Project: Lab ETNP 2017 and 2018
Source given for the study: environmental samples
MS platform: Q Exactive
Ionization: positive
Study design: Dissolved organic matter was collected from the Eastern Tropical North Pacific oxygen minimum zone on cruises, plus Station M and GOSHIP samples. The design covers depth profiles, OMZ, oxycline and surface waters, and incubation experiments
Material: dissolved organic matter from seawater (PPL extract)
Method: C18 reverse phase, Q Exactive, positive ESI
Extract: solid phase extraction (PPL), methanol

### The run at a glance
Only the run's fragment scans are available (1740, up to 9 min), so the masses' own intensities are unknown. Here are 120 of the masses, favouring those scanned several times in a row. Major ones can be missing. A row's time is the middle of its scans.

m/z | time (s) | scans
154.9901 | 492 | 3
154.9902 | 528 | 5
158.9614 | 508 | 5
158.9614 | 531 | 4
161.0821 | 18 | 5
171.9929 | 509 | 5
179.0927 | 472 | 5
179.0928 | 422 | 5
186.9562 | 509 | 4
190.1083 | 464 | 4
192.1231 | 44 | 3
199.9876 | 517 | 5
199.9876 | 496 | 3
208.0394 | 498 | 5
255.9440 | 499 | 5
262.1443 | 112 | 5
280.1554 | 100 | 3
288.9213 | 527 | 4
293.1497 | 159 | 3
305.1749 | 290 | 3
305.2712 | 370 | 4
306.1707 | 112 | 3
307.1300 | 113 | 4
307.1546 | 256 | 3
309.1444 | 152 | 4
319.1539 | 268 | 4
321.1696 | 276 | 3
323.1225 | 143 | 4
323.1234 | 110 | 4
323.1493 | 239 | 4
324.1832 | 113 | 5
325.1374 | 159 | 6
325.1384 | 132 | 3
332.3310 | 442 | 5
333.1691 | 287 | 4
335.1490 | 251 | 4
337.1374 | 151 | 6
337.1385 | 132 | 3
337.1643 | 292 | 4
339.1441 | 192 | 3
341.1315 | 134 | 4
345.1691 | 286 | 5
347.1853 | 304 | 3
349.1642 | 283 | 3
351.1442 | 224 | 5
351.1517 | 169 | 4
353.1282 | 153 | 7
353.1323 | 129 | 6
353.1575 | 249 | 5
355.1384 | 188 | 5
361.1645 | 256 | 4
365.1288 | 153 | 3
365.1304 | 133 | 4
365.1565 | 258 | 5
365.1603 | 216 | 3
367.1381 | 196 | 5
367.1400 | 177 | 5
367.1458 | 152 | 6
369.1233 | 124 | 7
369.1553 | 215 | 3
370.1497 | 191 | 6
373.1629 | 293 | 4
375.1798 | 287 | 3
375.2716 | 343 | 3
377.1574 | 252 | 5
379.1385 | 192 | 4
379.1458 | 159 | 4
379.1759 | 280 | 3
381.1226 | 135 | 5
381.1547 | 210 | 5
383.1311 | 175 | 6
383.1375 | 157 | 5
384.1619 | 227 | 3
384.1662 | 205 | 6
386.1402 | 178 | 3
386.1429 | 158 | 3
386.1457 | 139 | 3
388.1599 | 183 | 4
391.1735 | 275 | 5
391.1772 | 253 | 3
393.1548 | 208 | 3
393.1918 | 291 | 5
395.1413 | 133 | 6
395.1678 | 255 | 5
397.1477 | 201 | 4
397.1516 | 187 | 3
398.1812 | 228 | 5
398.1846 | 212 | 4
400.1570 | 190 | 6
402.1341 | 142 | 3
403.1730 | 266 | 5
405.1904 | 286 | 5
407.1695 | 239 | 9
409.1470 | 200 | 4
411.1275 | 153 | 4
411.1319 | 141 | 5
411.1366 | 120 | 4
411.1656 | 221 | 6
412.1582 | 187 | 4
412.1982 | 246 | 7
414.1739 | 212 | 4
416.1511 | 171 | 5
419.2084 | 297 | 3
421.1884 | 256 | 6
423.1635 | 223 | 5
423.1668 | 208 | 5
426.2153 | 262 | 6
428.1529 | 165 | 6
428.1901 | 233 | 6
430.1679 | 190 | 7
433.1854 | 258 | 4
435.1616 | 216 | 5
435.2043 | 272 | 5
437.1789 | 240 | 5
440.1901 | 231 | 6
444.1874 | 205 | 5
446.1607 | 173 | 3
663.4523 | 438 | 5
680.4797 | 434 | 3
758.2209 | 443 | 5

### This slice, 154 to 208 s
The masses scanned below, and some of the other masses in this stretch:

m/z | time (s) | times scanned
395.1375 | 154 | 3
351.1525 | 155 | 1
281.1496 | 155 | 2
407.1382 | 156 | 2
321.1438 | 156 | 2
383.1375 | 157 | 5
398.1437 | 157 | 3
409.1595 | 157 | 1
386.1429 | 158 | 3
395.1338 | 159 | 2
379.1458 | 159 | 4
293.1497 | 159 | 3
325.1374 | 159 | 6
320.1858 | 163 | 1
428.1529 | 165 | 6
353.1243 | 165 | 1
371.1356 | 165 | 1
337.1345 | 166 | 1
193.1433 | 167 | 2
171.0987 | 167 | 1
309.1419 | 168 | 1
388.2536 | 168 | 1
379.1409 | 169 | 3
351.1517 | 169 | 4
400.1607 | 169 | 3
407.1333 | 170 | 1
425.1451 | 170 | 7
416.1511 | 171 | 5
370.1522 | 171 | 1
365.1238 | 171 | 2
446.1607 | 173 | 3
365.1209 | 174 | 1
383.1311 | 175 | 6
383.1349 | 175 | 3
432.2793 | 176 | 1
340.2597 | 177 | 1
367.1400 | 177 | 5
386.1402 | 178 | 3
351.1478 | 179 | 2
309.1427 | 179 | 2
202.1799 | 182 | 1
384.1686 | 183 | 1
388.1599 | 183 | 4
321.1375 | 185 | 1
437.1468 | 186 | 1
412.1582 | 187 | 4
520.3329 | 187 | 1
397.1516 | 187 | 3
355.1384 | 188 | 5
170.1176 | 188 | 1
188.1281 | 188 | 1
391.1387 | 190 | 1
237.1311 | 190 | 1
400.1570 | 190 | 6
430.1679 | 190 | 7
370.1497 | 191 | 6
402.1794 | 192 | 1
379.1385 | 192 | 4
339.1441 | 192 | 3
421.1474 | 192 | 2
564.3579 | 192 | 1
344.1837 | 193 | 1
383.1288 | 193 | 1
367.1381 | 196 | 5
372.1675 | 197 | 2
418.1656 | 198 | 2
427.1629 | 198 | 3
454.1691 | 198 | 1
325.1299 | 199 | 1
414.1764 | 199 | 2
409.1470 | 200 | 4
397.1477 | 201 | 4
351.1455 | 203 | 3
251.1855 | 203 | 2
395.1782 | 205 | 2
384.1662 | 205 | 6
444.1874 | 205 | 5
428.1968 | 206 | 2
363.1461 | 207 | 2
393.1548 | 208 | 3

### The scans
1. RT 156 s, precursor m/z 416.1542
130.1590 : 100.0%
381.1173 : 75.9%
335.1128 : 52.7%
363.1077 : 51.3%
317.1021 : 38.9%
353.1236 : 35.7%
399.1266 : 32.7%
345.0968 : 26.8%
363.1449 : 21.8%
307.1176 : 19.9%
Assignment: Composition C18H26NO10+; not identified further.
Fragment ions:
  381.1173 C18H21O9+
  363.1077 C18H19O8+
  353.1236 C17H21O8+
  345.0968 C18H17O7+
  335.1128 C17H19O7+
  317.1021 C17H17O6+
  307.1176 C16H19O6+

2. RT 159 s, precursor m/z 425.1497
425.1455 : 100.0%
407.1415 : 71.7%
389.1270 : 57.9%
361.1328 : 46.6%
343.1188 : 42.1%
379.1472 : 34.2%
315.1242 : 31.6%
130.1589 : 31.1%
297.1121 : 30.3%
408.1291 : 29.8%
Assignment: Likely calcium adduct ion: CaC16H32NO7Cl+.

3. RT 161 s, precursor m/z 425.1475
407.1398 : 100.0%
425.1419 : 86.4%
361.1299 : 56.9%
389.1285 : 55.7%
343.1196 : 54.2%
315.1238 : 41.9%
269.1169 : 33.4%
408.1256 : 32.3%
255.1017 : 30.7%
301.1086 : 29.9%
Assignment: Likely calcium adduct ion: CaC16H32NO7Cl+.

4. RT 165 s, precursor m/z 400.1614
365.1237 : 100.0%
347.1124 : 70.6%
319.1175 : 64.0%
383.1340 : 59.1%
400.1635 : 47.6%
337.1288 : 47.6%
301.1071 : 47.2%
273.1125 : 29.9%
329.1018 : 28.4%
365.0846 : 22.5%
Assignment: Ion C18H26NO9+, likely [M+NH4]+ of C18H22O9; structure open.
Fragment ions:
  400.1635 C18H26NO9+ precursor
  383.1340 C18H23O9+
  365.1237 C18H21O8+
  347.1124 C18H19O7+
  337.1288 C17H21O7+
  329.1018 C18H17O6+
  319.1175 C17H19O6+
  301.1071 C17H17O5+
  273.1125 C16H17O4+

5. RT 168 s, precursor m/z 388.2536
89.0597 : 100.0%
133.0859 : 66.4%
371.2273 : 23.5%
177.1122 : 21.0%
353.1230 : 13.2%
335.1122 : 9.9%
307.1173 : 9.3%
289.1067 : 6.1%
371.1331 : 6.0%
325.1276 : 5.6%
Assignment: [M+NH4]+ of C16H34O9, probably Octaethylene glycol, OCCOCCOCCOCCOCCOCCOCCOCCO. Class: Organooxygen compounds.
Fragment ions:
  371.2273 C16H35O9+
  177.1122 C8H17O4+ (*CCOCCOCCOCCO)
  133.0859 C6H13O3+ (*CCOCCOCCO)
  89.0597 C4H9O2+ (*CCOCCO)
Candidates for C16H34O9 [M+NH4]+, with the chance of each:
  0.88 Octaethylene glycol, OCCOCCOCCOCCOCCOCCOCCOCCO
  0.12 other

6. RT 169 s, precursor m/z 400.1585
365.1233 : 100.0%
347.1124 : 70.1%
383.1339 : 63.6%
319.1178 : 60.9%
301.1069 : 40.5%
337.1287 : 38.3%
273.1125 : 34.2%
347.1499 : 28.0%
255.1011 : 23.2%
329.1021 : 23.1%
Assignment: Ion C18H26NO9+, likely [M+NH4]+ of C18H22O9; structure open.
Fragment ions:
  383.1339 C18H23O9+
  365.1233 C18H21O8+
  347.1124 C18H19O7+
  337.1287 C17H21O7+
  329.1021 C18H17O6+
  319.1178 C17H19O6+
  301.1069 C17H17O5+
  273.1125 C16H17O4+
  255.1011 C16H15O3+

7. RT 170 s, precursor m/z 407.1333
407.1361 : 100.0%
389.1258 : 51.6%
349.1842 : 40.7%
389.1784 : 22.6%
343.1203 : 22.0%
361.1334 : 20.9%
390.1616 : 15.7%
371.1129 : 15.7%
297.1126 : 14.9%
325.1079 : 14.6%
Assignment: Tentative composition C20H23O9+. This ion alone may not settle the call.
Fragment ions:
  407.1361 C20H23O9+ precursor
  371.1129 C20H19O7+
  325.1079 C19H17O5+
  297.1126 C18H17O4+

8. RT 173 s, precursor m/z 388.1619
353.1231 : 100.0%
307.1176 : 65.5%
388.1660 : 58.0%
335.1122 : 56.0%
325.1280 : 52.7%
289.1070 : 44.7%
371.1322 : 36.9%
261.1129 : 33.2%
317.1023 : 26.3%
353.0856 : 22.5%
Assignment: Ion C17H26NO9+, likely [M+NH4]+ of C17H22O9; structure open. Class: Prenol lipids.
Fragment ions:
  353.1231 C17H21O8+
  335.1122 C17H19O7+
  325.1280 C16H21O7+
  317.1023 C17H17O6+
  307.1176 C16H19O6+
  289.1070 C16H17O5+
  261.1129 C15H17O4+

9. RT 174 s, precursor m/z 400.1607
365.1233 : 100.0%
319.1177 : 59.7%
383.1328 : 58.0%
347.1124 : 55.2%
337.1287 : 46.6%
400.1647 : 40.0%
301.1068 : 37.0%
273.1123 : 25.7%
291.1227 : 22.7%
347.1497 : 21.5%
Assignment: Composition C18H26NO9+; not identified further.
Fragment ions:
  400.1647 C18H26NO9+ precursor
  383.1328 C18H23O9+
  365.1233 C18H21O8+
  347.1124 C18H19O7+
  337.1287 C17H21O7+
  319.1177 C17H19O6+
  301.1068 C17H17O5+
  291.1227 C16H19O5+
  273.1123 C16H17O4+

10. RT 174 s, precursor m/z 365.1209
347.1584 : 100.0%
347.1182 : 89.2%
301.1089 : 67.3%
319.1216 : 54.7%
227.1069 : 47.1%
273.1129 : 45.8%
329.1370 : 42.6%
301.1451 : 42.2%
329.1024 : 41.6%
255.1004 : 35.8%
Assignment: No confident formula. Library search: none.

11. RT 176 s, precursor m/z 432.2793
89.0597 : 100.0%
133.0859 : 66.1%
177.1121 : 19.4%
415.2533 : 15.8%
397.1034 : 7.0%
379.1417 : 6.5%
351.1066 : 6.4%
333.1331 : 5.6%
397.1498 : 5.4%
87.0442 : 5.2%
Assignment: Likely Nonaethylene glycol, OCCOCCOCCOCCOCCOCCOCCOCCOCCO or a close isomer (C18H38O10, [M+NH4]+). Class: Organooxygen compounds.
Fragment ions:
  415.2533 C18H39O10+
  177.1121 C8H17O4+
  133.0859 C6H13O3+
  89.0597 C4H9O2+
  87.0442 C4H7O2+
Candidates for C18H38O10 [M+NH4]+, with the chance of each:
  0.47 Nonaethylene glycol, OCCOCCOCCOCCOCCOCCOCCOCCOCCO
  0.53 other

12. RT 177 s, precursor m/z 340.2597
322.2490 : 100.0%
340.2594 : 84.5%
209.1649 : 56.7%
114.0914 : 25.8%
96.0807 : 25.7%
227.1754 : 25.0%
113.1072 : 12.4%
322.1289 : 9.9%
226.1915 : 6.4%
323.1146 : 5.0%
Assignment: [M+H]+ of C18H33N3O3; best candidate, uncertain: O=C1CCCCCNC(=O)CCCCCNC(=O)CCCCCN1. Class: Lactams.
Fragment ions:
  340.2594 C18H34N3O3+ precursor
  322.2490 C18H32N3O2+
  227.1754 C12H23N2O2+
  226.1915 C12H24N3O+
  209.1649 C12H21N2O+
  114.0914 C6H12NO+
  113.1072 C6H13N2+
  96.0807 C6H10N+
Candidates for C18H33N3O3 [M+H]+, with the chance of each:
  0.52 O=C1CCCCCNC(=O)CCCCCNC(=O)CCCCCN1
  0.48 other

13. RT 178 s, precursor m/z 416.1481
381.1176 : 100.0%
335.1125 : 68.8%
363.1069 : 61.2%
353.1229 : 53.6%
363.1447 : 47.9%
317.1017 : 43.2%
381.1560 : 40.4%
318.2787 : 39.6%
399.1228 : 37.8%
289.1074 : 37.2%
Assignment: Neutral losses: NH3 to 399.1228. No confident formula. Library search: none.

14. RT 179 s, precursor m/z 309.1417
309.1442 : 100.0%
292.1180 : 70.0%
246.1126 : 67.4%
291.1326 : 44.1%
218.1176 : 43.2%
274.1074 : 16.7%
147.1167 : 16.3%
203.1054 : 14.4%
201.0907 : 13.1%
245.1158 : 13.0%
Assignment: No confident formula. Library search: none.

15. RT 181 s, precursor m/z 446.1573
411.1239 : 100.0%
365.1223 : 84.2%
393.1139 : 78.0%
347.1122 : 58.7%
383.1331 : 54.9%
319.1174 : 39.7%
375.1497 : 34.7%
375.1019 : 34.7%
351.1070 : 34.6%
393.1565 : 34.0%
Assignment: No confident formula. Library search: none.

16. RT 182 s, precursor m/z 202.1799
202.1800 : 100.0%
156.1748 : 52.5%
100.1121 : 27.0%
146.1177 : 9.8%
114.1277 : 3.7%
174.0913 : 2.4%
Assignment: Ion C11H24NO2+, likely [M+H]+ of C11H23NO2; structure open. Class: Carboxylic acids and derivatives.
Fragment ions:
  202.1800 C11H24NO2+ precursor
  156.1748 C10H22N+
  146.1177 C7H16NO2+
  114.1277 C7H16N+
  100.1121 C6H14N+
Candidates for C11H23NO2 [M+H]+, with the chance of each:
  0.17 CCCCCC(NCCCC)C(=O)O (in silico)
  0.10 2-(2-methylpropylamino)heptanoic acid, CCCCCC(NCC(C)C)C(=O)O
  0.73 other

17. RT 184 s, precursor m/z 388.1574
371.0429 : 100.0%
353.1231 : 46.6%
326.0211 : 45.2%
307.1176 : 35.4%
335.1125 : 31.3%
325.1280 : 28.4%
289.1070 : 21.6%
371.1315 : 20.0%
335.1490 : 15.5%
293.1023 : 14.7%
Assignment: Neutral losses: NH3 to 371.1315. No confident formula. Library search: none.

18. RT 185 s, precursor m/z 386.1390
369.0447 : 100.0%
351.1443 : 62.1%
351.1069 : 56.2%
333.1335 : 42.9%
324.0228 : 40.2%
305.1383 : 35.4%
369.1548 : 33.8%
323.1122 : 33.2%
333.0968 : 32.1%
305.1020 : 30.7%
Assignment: Likely metal adduct ion. A better scan would help confirm this.

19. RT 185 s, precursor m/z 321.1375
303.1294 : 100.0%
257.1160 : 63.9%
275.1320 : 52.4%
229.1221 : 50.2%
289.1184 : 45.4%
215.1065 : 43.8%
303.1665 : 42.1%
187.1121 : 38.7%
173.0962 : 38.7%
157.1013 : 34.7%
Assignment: Neutral losses: CH2O2 to 275.1320. Fragments with one fitting formula: 157.1013 C12H13+. No confident formula. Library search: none.

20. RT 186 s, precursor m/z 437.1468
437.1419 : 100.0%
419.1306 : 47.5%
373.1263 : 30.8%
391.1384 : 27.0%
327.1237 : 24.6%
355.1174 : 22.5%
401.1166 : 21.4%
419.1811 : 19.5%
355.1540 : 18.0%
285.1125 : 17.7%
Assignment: Likely calcium adduct ion: CaC15H29N2O10+.

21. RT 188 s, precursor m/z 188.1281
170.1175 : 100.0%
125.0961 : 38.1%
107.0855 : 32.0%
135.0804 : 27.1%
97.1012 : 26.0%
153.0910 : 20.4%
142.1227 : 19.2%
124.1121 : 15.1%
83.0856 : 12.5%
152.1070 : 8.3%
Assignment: [M+H]+ of C9H17NO3; best candidate, uncertain: 9-amino-9-oxononanoic acid, NC(=O)CCCCCCCC(=O)O. Class: Fatty Acyls.
Fragment ions:
  170.1175 C9H16NO2+
  153.0910 C9H13O2+
  152.1070 C9H14NO+
  142.1227 C8H16NO+
  135.0804 C9H11O+
  125.0961 C8H13O+
  124.1121 C8H14N+
  107.0855 C8H11+
  97.1012 C7H13+
  83.0856 C6H11+
Candidates for C9H17NO3 [M+H]+, with the chance of each:
  0.53 9-amino-9-oxononanoic acid, NC(=O)CCCCCCCC(=O)O
  0.07 8-amino-7-oxononanoic acid, CC(N)C(=O)CCCCCC(=O)O
  0.05 8-amino-2-methyl-8-oxooctanoic acid, CC(CCCCCC(N)=O)C(=O)O
  0.35 other

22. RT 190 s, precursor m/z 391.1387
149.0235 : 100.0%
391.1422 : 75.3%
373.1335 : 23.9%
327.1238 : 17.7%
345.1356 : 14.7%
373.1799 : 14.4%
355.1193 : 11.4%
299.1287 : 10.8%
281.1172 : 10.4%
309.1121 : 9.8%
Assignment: Neutral losses: CH2O2 + H2O to 327.1238. Tentative formulas, best first: C20H23O8+ 0.76. The first would be C20H22O8 as [M+H]+. If C20H23O8+: peaks explained: 327.1238 C19H19O5+, 309.1121 C19H17O4+, 299.1287 C18H19O4+, 281.1172 C18H17O3+, 149.0235 C8H5O3+. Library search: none.

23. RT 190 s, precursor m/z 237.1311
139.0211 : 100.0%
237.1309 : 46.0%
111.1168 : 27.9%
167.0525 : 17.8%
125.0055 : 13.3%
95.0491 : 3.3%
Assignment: Composition C14H21OS+; not identified further.
Fragment ions:
  237.1309 C14H21OS+ precursor
  167.0525 C9H11OS+
  139.0211 C7H7OS+
  125.0055 C6H5OS+
  111.1168 C8H15+

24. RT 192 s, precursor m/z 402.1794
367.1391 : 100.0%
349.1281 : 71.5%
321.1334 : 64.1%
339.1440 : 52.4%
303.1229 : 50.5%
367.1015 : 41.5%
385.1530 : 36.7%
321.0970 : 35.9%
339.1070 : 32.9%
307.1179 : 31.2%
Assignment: Likely metal adduct ion.

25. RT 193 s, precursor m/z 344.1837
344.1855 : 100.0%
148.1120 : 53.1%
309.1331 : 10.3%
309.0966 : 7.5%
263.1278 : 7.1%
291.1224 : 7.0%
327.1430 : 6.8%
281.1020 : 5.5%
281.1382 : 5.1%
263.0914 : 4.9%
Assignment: Tentative composition C20H26NO4+.
Fragment ions:
  344.1855 C20H26NO4+ precursor
  263.1278 C15H19O4+
  148.1120 C10H14N+

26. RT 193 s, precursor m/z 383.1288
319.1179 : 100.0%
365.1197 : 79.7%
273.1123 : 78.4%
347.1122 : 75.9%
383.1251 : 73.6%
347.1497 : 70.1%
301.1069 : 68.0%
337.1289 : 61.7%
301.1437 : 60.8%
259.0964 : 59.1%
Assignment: Likely calcium adduct ion: CaC18H28O4Cl+.

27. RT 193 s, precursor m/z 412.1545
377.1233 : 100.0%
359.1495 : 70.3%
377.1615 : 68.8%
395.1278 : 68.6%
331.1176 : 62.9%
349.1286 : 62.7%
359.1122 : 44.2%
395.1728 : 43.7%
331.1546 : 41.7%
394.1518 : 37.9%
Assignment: Likely calcium adduct ion: CaC14H32N2O7S+.

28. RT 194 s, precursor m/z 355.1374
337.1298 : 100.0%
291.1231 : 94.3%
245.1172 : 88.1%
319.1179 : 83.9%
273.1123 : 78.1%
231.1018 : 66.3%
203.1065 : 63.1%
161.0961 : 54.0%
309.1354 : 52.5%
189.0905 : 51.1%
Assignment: Ion C17H23O8+, likely [M+H]+ of C17H22O8; structure open.
Fragment ions:
  319.1179 C17H19O6+
  291.1231 C16H19O5+
  273.1123 C16H17O4+
  245.1172 C15H17O3+
  231.1018 C14H15O3+
  203.1065 C13H15O2+
  189.0905 C12H13O2+
  161.0961 C11H13O+

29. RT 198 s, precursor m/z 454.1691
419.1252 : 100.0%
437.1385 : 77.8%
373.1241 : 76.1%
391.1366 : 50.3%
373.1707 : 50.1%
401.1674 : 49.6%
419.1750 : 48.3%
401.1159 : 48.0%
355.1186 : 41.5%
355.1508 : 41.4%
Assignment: No confident formula. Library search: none.

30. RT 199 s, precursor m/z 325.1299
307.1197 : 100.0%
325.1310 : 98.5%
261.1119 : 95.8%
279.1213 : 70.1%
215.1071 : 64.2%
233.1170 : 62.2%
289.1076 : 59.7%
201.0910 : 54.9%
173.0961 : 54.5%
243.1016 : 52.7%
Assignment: Neutral losses: H2O to 307.1197. No confident formula. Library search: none.

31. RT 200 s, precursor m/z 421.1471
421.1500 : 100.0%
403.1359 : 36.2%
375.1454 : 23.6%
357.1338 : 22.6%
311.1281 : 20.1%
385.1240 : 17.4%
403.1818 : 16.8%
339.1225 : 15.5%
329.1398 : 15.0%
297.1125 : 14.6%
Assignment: Composition C21H25O9+; not identified further.
Fragment ions:
  421.1500 C21H25O9+ precursor
  357.1338 C20H21O6+
  339.1225 C20H19O5+
  311.1281 C19H19O4+
  297.1125 C18H17O4+

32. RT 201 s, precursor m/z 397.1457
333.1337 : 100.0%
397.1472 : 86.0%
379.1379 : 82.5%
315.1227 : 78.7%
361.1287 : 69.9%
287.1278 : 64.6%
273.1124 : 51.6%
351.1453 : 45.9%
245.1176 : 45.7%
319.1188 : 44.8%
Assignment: Likely calcium adduct ion: CaC17H29N2O4S+.

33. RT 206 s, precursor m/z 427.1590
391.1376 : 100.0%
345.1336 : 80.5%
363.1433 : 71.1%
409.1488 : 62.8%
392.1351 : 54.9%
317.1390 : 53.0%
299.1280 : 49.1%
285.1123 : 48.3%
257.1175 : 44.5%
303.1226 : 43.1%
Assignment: Composition C20H27O10+; not identified further.
Fragment ions:
  409.1488 C20H25O9+
  391.1376 C20H23O8+
  363.1433 C19H23O7+
  345.1336 C19H21O6+
  317.1390 C18H21O5+
  303.1226 C17H19O5+
  299.1280 C18H19O4+
  285.1123 C17H17O4+
  257.1175 C16H17O3+

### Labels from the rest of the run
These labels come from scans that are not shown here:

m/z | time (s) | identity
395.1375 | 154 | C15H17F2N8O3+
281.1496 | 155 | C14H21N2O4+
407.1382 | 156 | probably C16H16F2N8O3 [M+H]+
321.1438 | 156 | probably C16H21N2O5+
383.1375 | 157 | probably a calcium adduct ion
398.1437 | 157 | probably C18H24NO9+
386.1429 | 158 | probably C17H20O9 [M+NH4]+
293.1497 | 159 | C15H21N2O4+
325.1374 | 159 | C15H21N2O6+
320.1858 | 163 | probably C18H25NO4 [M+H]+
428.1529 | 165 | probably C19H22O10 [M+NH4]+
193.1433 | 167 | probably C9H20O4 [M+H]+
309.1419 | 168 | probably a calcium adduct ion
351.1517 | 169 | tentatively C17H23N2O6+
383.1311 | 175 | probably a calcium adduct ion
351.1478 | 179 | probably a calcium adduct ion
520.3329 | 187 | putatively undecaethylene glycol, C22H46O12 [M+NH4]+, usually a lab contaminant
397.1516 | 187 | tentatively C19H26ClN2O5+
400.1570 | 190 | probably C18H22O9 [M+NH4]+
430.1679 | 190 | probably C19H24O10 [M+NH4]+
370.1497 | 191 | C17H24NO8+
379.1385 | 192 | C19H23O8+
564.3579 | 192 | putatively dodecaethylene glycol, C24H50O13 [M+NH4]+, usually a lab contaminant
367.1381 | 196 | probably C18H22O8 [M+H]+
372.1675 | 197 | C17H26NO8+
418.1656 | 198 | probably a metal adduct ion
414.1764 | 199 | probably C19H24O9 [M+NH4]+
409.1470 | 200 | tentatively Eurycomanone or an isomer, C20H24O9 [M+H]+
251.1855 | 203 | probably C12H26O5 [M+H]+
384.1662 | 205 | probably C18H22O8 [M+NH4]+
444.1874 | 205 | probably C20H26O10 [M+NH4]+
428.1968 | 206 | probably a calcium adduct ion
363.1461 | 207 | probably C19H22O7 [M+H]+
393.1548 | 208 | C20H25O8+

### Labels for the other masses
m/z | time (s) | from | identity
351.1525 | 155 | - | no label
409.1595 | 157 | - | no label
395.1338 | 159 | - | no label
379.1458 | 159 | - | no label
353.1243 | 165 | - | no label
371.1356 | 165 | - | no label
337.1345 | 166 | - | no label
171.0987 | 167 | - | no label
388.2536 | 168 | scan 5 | likely Octaethylene glycol, C16H34O9 [M+NH4]+, usually a lab contaminant
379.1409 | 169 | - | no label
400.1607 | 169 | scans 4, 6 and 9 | probably C18H22O9 [M+NH4]+
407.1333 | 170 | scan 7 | tentatively C20H23O9+
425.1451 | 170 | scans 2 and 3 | probably a calcium adduct ion
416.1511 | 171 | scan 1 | C18H26NO10+
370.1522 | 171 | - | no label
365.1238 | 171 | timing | probably [M+H-H2O]+ of the molecule that gives 400.1607 (C18H22O9)
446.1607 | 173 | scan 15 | no label
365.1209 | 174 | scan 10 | no label
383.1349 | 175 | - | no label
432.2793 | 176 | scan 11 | likely Nonaethylene glycol or an isomer, C18H38O10 [M+NH4]+, usually a lab contaminant
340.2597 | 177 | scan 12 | tentatively O=C1CCCCCNC(=O)CCCCCNC(=O)CCCCCN1, C18H33N3O3 [M+H]+, usually a lab contaminant
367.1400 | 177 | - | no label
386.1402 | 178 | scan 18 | probably a metal adduct ion
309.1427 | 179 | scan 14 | no label
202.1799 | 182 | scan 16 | probably C11H23NO2 [M+H]+
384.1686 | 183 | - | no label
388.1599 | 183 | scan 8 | probably C17H22O9 [M+NH4]+
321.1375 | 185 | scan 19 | no label
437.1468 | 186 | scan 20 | probably a calcium adduct ion
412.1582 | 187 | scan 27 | probably a calcium adduct ion
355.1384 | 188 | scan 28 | probably C17H22O8 [M+H]+
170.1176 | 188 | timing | probably [M+H-H2O]+ of the molecule that gives 188.1281 (tentatively 9-amino-9-oxononanoic acid)
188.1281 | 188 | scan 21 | tentatively 9-amino-9-oxononanoic acid, C9H17NO3 [M+H]+
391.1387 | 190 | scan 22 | no label
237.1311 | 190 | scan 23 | C14H21OS+
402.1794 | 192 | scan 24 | probably a metal adduct ion
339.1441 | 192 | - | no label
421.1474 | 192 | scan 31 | C21H25O9+
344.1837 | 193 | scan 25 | tentatively C20H26NO4+
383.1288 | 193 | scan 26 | probably a calcium adduct ion
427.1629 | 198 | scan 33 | C20H27O10+
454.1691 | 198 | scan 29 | no label
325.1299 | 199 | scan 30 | no label
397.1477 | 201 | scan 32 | probably a calcium adduct ion
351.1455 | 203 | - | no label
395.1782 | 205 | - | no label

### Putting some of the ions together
- At 169 s, 2 masses probably come from one molecule, C18H22O9: 400.1607 [M+NH4]+ and 365.1238 [M+H-H2O]+.
- At 188 s, 2 masses probably come from one molecule, tentatively 9-amino-9-oxononanoic acid (C9H17NO3): 188.1281 [M+H]+ and 170.1176 [M+H-H2O]+.